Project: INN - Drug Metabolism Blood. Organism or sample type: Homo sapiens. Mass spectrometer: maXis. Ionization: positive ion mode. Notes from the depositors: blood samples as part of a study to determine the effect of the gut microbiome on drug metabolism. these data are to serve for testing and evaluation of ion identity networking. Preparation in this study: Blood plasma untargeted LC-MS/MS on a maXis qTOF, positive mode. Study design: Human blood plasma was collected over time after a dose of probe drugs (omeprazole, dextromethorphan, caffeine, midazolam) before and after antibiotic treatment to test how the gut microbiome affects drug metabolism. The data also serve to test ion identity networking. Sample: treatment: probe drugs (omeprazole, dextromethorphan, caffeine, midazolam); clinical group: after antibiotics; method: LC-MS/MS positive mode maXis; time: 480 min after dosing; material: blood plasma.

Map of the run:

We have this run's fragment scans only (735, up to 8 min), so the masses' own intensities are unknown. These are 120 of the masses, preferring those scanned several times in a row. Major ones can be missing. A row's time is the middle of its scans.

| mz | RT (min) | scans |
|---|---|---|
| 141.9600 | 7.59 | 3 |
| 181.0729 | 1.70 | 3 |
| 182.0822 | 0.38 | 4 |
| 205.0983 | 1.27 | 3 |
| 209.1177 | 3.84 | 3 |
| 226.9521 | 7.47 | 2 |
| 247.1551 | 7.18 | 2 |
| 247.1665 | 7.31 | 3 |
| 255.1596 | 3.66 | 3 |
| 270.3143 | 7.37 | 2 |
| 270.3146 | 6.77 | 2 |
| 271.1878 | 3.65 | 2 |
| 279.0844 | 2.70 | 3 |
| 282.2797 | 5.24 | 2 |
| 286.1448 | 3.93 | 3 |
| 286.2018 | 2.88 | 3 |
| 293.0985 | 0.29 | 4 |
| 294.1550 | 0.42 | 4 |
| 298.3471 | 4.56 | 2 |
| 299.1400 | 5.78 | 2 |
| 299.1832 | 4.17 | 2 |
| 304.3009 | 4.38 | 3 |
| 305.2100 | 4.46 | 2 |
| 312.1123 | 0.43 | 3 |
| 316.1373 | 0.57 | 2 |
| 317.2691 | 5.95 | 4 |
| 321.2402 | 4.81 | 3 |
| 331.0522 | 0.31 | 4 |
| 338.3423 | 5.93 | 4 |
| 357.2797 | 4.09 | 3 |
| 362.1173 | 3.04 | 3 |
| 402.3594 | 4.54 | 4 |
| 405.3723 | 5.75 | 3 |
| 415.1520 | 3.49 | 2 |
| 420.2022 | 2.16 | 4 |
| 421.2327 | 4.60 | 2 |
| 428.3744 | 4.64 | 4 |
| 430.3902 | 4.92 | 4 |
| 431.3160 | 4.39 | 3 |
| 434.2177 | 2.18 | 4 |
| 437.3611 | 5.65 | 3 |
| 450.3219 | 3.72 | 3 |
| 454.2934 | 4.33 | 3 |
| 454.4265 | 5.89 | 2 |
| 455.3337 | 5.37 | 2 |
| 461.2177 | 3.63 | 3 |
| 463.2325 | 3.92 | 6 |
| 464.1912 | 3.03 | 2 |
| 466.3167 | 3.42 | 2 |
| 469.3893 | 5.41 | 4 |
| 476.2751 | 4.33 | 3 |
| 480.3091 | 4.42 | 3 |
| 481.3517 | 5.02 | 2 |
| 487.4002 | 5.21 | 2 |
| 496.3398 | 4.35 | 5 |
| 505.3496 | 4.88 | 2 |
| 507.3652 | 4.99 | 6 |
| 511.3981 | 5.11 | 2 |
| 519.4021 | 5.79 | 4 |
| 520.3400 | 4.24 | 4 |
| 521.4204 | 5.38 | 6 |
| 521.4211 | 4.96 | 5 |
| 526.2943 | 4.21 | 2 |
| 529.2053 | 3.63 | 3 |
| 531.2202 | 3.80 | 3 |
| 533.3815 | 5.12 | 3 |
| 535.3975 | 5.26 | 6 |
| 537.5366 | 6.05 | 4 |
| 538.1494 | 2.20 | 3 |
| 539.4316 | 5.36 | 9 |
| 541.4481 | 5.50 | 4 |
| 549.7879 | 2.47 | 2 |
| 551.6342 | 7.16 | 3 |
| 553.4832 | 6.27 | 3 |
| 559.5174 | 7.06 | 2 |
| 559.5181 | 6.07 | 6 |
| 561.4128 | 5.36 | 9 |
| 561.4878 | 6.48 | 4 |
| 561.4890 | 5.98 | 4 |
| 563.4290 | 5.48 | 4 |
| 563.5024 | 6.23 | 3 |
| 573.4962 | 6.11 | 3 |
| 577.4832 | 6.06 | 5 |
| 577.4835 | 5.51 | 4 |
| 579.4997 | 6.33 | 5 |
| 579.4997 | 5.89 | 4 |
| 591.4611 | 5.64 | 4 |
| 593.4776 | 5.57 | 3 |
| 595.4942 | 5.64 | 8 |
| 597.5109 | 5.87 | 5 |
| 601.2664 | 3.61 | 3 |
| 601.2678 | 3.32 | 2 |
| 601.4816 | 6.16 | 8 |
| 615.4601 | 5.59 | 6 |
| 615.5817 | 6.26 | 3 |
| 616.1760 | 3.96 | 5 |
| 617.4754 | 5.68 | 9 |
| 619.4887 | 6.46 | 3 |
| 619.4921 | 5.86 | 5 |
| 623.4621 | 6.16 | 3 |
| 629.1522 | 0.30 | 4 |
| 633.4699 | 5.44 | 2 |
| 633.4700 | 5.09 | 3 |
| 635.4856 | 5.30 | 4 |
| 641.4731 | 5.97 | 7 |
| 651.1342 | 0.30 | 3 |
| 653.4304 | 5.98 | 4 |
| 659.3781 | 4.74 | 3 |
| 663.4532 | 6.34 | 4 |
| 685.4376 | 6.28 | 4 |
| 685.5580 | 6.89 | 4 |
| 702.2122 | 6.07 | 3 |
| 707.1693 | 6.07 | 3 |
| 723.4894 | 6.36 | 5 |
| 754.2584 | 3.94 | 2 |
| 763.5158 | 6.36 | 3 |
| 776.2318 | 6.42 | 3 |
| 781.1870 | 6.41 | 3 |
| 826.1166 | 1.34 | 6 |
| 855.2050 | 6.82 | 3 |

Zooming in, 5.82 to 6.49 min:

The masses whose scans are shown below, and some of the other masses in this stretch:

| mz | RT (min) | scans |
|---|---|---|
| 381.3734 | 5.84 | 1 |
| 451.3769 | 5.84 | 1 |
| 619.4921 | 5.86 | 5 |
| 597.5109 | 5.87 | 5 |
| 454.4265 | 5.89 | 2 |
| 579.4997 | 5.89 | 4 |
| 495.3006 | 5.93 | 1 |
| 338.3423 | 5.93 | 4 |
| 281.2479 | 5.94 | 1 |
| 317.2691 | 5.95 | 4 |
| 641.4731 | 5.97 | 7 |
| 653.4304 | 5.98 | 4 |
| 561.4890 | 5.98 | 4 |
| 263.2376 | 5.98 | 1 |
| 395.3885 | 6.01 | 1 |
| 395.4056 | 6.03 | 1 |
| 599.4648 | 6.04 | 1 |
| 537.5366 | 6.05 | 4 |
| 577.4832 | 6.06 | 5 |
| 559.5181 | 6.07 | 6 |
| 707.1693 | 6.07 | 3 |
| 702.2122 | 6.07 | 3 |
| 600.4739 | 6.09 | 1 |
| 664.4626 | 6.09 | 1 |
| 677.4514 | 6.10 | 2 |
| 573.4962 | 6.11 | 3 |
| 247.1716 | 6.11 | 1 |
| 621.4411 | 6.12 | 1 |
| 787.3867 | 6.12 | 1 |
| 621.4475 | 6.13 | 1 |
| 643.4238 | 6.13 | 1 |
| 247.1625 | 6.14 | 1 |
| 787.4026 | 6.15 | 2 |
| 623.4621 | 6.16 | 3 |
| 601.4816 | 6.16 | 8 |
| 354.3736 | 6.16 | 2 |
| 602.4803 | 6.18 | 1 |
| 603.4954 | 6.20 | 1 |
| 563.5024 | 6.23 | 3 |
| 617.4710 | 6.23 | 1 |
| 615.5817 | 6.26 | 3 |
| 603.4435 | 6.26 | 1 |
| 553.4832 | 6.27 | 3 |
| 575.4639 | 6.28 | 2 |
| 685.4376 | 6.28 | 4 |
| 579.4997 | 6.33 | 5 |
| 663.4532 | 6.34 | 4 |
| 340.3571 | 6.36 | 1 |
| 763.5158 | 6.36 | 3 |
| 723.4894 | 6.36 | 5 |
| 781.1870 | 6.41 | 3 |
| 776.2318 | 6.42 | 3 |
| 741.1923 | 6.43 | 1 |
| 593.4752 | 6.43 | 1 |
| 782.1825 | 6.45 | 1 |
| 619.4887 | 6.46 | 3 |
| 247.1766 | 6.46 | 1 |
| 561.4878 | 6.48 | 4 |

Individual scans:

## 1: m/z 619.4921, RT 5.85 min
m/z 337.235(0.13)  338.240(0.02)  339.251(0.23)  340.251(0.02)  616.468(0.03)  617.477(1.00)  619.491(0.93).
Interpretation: Best ion formula, uncertain: C36H68NaO6+. Another ion of the same compound would help confirm this.

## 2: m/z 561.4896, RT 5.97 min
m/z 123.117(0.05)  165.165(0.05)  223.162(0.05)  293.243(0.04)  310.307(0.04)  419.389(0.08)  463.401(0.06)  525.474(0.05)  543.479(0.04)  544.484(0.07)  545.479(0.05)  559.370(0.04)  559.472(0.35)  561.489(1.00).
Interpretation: Best ion formula, uncertain: C36H65O4+. This scan alone may not settle the call.

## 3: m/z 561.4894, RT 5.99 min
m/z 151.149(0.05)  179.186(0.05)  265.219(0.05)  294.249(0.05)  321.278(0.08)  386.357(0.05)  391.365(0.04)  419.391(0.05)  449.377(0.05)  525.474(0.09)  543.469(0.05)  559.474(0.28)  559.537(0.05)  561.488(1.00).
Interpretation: Best ion formula, uncertain: C36H65O4+. This scan alone may not settle the call.

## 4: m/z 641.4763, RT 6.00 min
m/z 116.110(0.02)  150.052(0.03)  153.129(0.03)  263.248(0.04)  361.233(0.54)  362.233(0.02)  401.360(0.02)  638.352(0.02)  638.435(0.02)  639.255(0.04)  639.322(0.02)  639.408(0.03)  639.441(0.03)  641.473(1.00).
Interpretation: Best ion formula, uncertain: C40H65O6+. This scan alone may not settle the call.

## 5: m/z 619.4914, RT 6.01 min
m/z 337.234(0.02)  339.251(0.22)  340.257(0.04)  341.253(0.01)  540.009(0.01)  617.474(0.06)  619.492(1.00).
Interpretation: Best ion formula, uncertain: C36H68NaO6+. Another ion of the same compound would help confirm this.

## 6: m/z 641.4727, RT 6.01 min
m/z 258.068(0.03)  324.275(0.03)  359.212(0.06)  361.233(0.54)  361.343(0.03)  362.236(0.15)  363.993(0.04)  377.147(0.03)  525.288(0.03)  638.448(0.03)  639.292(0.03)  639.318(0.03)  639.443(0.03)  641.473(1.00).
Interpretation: Best ion formula, uncertain: C40H65O6+. This scan alone may not settle the call.

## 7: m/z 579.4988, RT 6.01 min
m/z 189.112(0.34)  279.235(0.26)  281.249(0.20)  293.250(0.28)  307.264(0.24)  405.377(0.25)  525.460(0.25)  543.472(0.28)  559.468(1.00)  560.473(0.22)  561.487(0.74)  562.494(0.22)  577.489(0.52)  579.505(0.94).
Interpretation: Best ion formula, uncertain: C36H67O5+.

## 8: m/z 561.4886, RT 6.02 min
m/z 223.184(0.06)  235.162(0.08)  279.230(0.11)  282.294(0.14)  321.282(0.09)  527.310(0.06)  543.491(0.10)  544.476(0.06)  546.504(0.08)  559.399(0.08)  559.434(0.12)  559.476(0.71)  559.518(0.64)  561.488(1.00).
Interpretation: Peaks explained: 321.282 C21H37O2+, 279.230 C18H31O2+. Best ion formula, uncertain: C36H65O4+.

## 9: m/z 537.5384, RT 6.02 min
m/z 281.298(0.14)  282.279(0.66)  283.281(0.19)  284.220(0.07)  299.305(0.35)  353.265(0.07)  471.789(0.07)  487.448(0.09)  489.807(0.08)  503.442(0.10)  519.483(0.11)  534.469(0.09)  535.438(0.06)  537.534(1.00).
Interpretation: Assigned ions: 299.305 C18H39N2O+, 282.279 C18H36NO+, 281.298 C18H37N2+. Best ion formula, uncertain: C34H69N2O2+.
Candidates for C34H68N2O2 [M+H]+, with the chance of each: N-[2-(hexadecanoylamino)ethyl]hexadecanamide, CCCCCCCCCCCCCCCC(=O)NCCNC(=O)CCCCCCCCCCCCCCC, p=0.22; 2-hexyl-N-[2-(2-hexyldecanoylamino)ethyl]decanamide, CCCCCCCCC(CCCCCC)C(=O)NCCNC(=O)C(CCCCCC)CCCCCCCC, p=0.03; not listed, p=0.75

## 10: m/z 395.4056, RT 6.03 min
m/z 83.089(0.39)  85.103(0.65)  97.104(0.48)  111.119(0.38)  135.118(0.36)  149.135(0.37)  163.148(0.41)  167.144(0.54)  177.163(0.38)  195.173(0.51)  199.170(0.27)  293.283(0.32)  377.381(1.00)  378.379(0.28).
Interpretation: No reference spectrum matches. No confident formula. Precursor loses NH3 to 378.379. Small ions: 135.118 C10H15+, 85.103 C6H13+.

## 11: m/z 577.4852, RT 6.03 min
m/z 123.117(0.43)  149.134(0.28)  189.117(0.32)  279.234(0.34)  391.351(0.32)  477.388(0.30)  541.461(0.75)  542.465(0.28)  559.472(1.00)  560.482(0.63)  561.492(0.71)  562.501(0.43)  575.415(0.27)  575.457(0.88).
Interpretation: Peaks explained: 559.472 C36H63O4+, 541.461 C36H61O3+, 279.234 C18H31O2+, 123.117 C9H15+. Best ion formula, uncertain: C36H65O5+.

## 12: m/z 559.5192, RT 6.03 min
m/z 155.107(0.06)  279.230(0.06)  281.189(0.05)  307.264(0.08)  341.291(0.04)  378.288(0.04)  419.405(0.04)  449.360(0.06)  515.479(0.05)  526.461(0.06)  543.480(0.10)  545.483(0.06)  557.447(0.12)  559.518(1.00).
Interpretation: Best ion formula, uncertain: C34H68N2NaO2+. Another ion of the same compound would help confirm this.

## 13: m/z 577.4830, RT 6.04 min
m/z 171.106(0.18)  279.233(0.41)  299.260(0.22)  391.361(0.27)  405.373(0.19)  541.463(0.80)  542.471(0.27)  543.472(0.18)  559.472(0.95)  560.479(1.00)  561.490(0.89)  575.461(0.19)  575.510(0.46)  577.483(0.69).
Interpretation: Peaks explained: 559.472 C36H63O4+, 541.463 C36H61O3+. Best ion formula, uncertain: C36H65O5+.

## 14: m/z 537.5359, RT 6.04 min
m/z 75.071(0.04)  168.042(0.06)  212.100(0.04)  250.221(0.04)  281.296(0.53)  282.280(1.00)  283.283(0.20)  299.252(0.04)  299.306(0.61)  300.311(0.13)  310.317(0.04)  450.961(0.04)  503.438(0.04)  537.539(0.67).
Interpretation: [M+H]+ of C34H68N2O2; a weak lead is N-[2-(hexadecanoylamino)ethyl]hexadecanamide, CCCCCCCCCCCCCCCC(=O)NCCNC(=O)CCCCCCCCCCCCCCC or something close to it. Class: Fatty Acyls. This scan alone may not settle the call.

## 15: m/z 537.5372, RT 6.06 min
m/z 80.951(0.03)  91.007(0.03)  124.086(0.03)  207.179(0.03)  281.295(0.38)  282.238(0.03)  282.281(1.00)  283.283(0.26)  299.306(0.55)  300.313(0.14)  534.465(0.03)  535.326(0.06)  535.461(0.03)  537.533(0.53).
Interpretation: Assigned ions: 299.306 C18H39N2O+, 282.281 C18H36NO+, 281.295 C18H37N2+. [M+H]+ of C34H68N2O2; a weak lead is N-[2-(hexadecanoylamino)ethyl]hexadecanamide, CCCCCCCCCCCCCCCC(=O)NCCNC(=O)CCCCCCCCCCCCCCC or something close to it. Class: Fatty Acyls.

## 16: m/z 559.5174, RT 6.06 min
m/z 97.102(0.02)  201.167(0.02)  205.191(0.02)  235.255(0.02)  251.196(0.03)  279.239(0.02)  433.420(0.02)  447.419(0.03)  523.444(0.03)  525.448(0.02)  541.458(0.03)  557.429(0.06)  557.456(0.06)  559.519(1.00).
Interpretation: Elutes with scan 14, and the two masses fit one molecule, C34H68N2O2, as [M+H]+ there and [M+Na]+ here. That would make the ion C34H68N2NaO2+.

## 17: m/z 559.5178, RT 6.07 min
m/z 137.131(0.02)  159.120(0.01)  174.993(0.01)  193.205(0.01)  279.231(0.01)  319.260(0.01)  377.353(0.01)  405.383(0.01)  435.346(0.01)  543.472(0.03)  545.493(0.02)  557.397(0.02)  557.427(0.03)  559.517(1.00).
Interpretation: Elutes with scan 14, and the two masses fit one molecule, C34H68N2O2, as [M+H]+ there and [M+Na]+ here. That would make the ion C34H68N2NaO2+.

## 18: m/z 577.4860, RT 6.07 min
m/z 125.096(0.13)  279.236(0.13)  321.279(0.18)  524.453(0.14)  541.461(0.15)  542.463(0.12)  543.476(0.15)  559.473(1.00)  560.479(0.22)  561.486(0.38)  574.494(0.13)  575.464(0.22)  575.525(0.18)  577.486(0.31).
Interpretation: Assigned ions: 559.473 C36H63O4+, 541.461 C36H61O3+, 321.279 C21H37O2+. Best ion formula, uncertain: C36H65O5+.

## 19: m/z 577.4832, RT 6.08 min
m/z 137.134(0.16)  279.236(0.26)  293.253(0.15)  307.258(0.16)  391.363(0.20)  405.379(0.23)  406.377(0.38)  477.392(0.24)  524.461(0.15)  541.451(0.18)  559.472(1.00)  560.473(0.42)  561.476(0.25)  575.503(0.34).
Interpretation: Best ion formula, uncertain: C36H65O5+. This scan alone may not settle the call. Much of the strong signal is not assigned to this ion.

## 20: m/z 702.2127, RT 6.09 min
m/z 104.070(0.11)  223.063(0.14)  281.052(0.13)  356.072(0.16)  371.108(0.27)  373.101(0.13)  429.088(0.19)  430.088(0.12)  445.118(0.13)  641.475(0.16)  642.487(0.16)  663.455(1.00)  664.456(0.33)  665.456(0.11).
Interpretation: Likely siloxane background ion. This scan alone may not settle the call.

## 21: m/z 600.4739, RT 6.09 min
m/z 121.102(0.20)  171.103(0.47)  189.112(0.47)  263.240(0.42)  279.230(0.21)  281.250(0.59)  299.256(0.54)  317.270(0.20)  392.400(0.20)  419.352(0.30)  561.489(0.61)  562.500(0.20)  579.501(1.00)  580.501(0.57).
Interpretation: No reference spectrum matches. No confident formula. Small ions: 121.102 C9H13+.

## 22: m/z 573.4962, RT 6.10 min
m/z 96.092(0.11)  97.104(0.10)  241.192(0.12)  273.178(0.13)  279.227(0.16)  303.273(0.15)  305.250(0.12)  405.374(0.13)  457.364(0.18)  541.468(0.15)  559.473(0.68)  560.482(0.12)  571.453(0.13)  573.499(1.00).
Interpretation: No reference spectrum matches. No confident formula. Precursor loses CH4O to 541.468.

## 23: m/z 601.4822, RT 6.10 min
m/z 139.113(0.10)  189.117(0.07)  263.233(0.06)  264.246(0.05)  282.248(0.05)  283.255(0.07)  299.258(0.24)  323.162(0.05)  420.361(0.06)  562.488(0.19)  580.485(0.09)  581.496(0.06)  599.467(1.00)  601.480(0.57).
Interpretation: Best ion formula, uncertain: C38H65O5+. This scan alone may not settle the call.

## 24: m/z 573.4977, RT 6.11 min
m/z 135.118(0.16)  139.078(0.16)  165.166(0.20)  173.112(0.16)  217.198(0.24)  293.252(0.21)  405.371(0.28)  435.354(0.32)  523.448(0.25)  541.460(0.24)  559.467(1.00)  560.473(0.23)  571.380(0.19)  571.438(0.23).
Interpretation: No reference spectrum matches. No confident formula. Small ions: 135.118 C10H15+.

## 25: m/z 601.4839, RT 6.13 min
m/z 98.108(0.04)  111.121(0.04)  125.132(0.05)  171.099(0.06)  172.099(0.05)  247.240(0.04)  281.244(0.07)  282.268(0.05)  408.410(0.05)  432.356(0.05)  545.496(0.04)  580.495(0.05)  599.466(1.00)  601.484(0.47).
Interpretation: Best ion formula, uncertain: C38H65O5+. This scan alone may not settle the call.

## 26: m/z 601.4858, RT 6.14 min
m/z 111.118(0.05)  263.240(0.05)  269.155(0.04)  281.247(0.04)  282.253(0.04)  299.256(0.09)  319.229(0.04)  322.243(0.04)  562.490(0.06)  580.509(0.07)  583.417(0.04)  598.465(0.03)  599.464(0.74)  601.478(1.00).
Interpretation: Best ion formula, uncertain: C38H65O5+. This scan alone may not settle the call.

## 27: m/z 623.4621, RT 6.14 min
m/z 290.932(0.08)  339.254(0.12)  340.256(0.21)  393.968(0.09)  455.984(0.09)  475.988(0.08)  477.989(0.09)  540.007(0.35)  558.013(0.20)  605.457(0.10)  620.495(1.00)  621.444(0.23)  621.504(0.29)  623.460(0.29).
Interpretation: Best ion formula, uncertain: C38H64NaO5+. Another ion of the same compound would help confirm this.

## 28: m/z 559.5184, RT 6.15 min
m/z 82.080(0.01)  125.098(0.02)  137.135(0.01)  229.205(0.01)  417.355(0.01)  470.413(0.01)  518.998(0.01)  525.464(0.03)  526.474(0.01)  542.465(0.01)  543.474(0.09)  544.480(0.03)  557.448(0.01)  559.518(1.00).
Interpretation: Elutes with scan 14, and the two masses fit one molecule, C34H68N2O2, as [M+H]+ there and [M+Na]+ here. The ion is then C34H68N2NaO2+.

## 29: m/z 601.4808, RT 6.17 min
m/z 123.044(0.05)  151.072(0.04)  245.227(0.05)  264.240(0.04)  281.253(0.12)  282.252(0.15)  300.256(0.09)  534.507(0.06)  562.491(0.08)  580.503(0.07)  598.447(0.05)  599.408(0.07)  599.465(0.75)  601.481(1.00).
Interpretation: Best ion formula, uncertain: C36H66NaO5+. Another ion of the same compound would help confirm this.

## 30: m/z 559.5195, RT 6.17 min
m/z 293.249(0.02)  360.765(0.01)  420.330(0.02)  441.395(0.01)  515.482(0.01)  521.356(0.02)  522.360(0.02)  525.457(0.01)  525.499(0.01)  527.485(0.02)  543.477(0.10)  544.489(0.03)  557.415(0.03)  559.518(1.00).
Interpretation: Appears at about the same time as scan 14, and together they fit one molecule, C34H68N2O2, as [M+H]+ there and [M+Na]+ here. The ion is then C34H68N2NaO2+.

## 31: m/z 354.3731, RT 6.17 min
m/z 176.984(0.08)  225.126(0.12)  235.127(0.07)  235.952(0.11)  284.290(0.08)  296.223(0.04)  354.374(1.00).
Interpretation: Best ion formula, uncertain: C23H48NO+. This scan alone may not settle the call.

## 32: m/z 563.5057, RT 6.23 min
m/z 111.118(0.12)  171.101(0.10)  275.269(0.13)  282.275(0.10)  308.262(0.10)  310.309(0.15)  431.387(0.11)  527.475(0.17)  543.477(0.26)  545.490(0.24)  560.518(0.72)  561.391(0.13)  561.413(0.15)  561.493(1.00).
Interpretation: Peaks explained: 545.490 C36H65O3+, 431.387 C29H51O2+, 171.101 C9H15O3+, 111.118 C8H15+. Best ion formula, uncertain: C36H67O4+. Much of the strong signal is not assigned to this ion.

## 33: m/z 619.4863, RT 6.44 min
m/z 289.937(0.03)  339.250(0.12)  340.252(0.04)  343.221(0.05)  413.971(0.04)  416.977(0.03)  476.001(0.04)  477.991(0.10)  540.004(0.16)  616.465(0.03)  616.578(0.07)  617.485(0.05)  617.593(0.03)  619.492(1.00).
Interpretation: Best ion formula, uncertain: C36H68NaO6+. The call may need more than this one scan.

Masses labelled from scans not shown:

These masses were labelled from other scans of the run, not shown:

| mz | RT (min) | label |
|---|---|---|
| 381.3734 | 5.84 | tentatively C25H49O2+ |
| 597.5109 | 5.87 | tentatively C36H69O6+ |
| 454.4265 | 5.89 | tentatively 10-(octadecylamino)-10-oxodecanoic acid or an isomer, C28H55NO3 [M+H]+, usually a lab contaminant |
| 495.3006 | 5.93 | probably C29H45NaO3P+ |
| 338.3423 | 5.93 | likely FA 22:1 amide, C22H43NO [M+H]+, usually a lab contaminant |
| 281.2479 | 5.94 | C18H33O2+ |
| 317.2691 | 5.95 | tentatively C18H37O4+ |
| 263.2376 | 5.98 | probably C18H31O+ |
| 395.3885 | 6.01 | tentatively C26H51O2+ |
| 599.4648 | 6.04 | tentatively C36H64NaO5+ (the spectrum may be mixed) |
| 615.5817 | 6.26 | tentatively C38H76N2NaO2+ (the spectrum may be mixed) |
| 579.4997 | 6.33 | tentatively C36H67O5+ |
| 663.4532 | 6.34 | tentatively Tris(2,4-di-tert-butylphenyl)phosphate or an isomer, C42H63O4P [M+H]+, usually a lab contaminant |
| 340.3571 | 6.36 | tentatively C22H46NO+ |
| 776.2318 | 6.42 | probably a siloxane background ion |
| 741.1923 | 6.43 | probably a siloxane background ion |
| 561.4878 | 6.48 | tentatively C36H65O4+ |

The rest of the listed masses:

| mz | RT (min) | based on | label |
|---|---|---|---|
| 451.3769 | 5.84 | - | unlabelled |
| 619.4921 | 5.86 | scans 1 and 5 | tentatively C36H68NaO6+ |
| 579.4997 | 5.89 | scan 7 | tentatively C36H67O5+ |
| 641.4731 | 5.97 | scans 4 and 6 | tentatively C40H65O6+ |
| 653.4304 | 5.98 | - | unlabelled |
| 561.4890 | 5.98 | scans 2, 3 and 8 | tentatively C36H65O4+ |
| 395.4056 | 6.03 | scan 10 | unlabelled |
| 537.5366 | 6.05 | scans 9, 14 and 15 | tentatively N-[2-(hexadecanoylamino)ethyl]hexadecanamide or an isomer, C34H68N2O2 [M+H]+, usually a lab contaminant |
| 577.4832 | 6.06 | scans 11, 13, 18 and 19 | tentatively C36H65O5+ |
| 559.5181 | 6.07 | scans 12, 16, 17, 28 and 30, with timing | probably [M+Na]+ of the molecule that gives 537.5366 (tentatively N-[2-(hexadecanoylamino)ethyl]hexadecanamide or an isomer), usually a lab contaminant |
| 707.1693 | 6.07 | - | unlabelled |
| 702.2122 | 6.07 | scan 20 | probably a siloxane background ion |
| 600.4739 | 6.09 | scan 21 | unlabelled |
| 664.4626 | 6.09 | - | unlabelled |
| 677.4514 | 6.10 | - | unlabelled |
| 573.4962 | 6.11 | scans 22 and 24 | unlabelled |
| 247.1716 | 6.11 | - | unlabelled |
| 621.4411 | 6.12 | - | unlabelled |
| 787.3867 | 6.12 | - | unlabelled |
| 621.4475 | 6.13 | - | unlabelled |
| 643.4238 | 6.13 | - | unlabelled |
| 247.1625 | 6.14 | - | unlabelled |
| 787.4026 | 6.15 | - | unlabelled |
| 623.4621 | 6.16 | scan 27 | tentatively C38H64NaO5+ |
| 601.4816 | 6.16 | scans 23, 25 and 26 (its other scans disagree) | tentatively C38H65O5+ |
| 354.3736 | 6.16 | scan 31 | tentatively C23H48NO+ |
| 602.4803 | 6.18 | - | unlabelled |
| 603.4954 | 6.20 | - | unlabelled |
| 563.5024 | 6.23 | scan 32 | tentatively C36H67O4+ (the spectrum may be mixed) |
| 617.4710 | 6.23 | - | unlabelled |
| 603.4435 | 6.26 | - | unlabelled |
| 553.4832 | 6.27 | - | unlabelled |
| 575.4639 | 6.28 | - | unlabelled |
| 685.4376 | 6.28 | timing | probably [M+Na]+ of the molecule that gives 663.4532 (tentatively Tris(2,4-di-tert-butylphenyl)phosphate or an isomer), usually a lab contaminant |
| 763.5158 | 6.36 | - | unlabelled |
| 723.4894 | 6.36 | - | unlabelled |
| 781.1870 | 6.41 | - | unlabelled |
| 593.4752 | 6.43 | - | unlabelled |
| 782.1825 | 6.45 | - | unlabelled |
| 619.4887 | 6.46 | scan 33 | tentatively C36H68NaO6+ |
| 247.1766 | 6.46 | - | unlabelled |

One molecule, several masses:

- At 6.05 min, 2 masses probably come from one molecule, tentatively N-[2-(hexadecanoylamino)ethyl]hexadecanamide or an isomer (C34H68N2O2), usually a lab contaminant: 537.5366 [M+H]+ and 559.5181 [M+Na]+.
- At 6.34 min, 2 masses probably come from one molecule, tentatively Tris(2,4-di-tert-butylphenyl)phosphate or an isomer (C42H63O4P), usually a lab contaminant: 663.4532 [M+H]+ and 685.4376 [M+Na]+.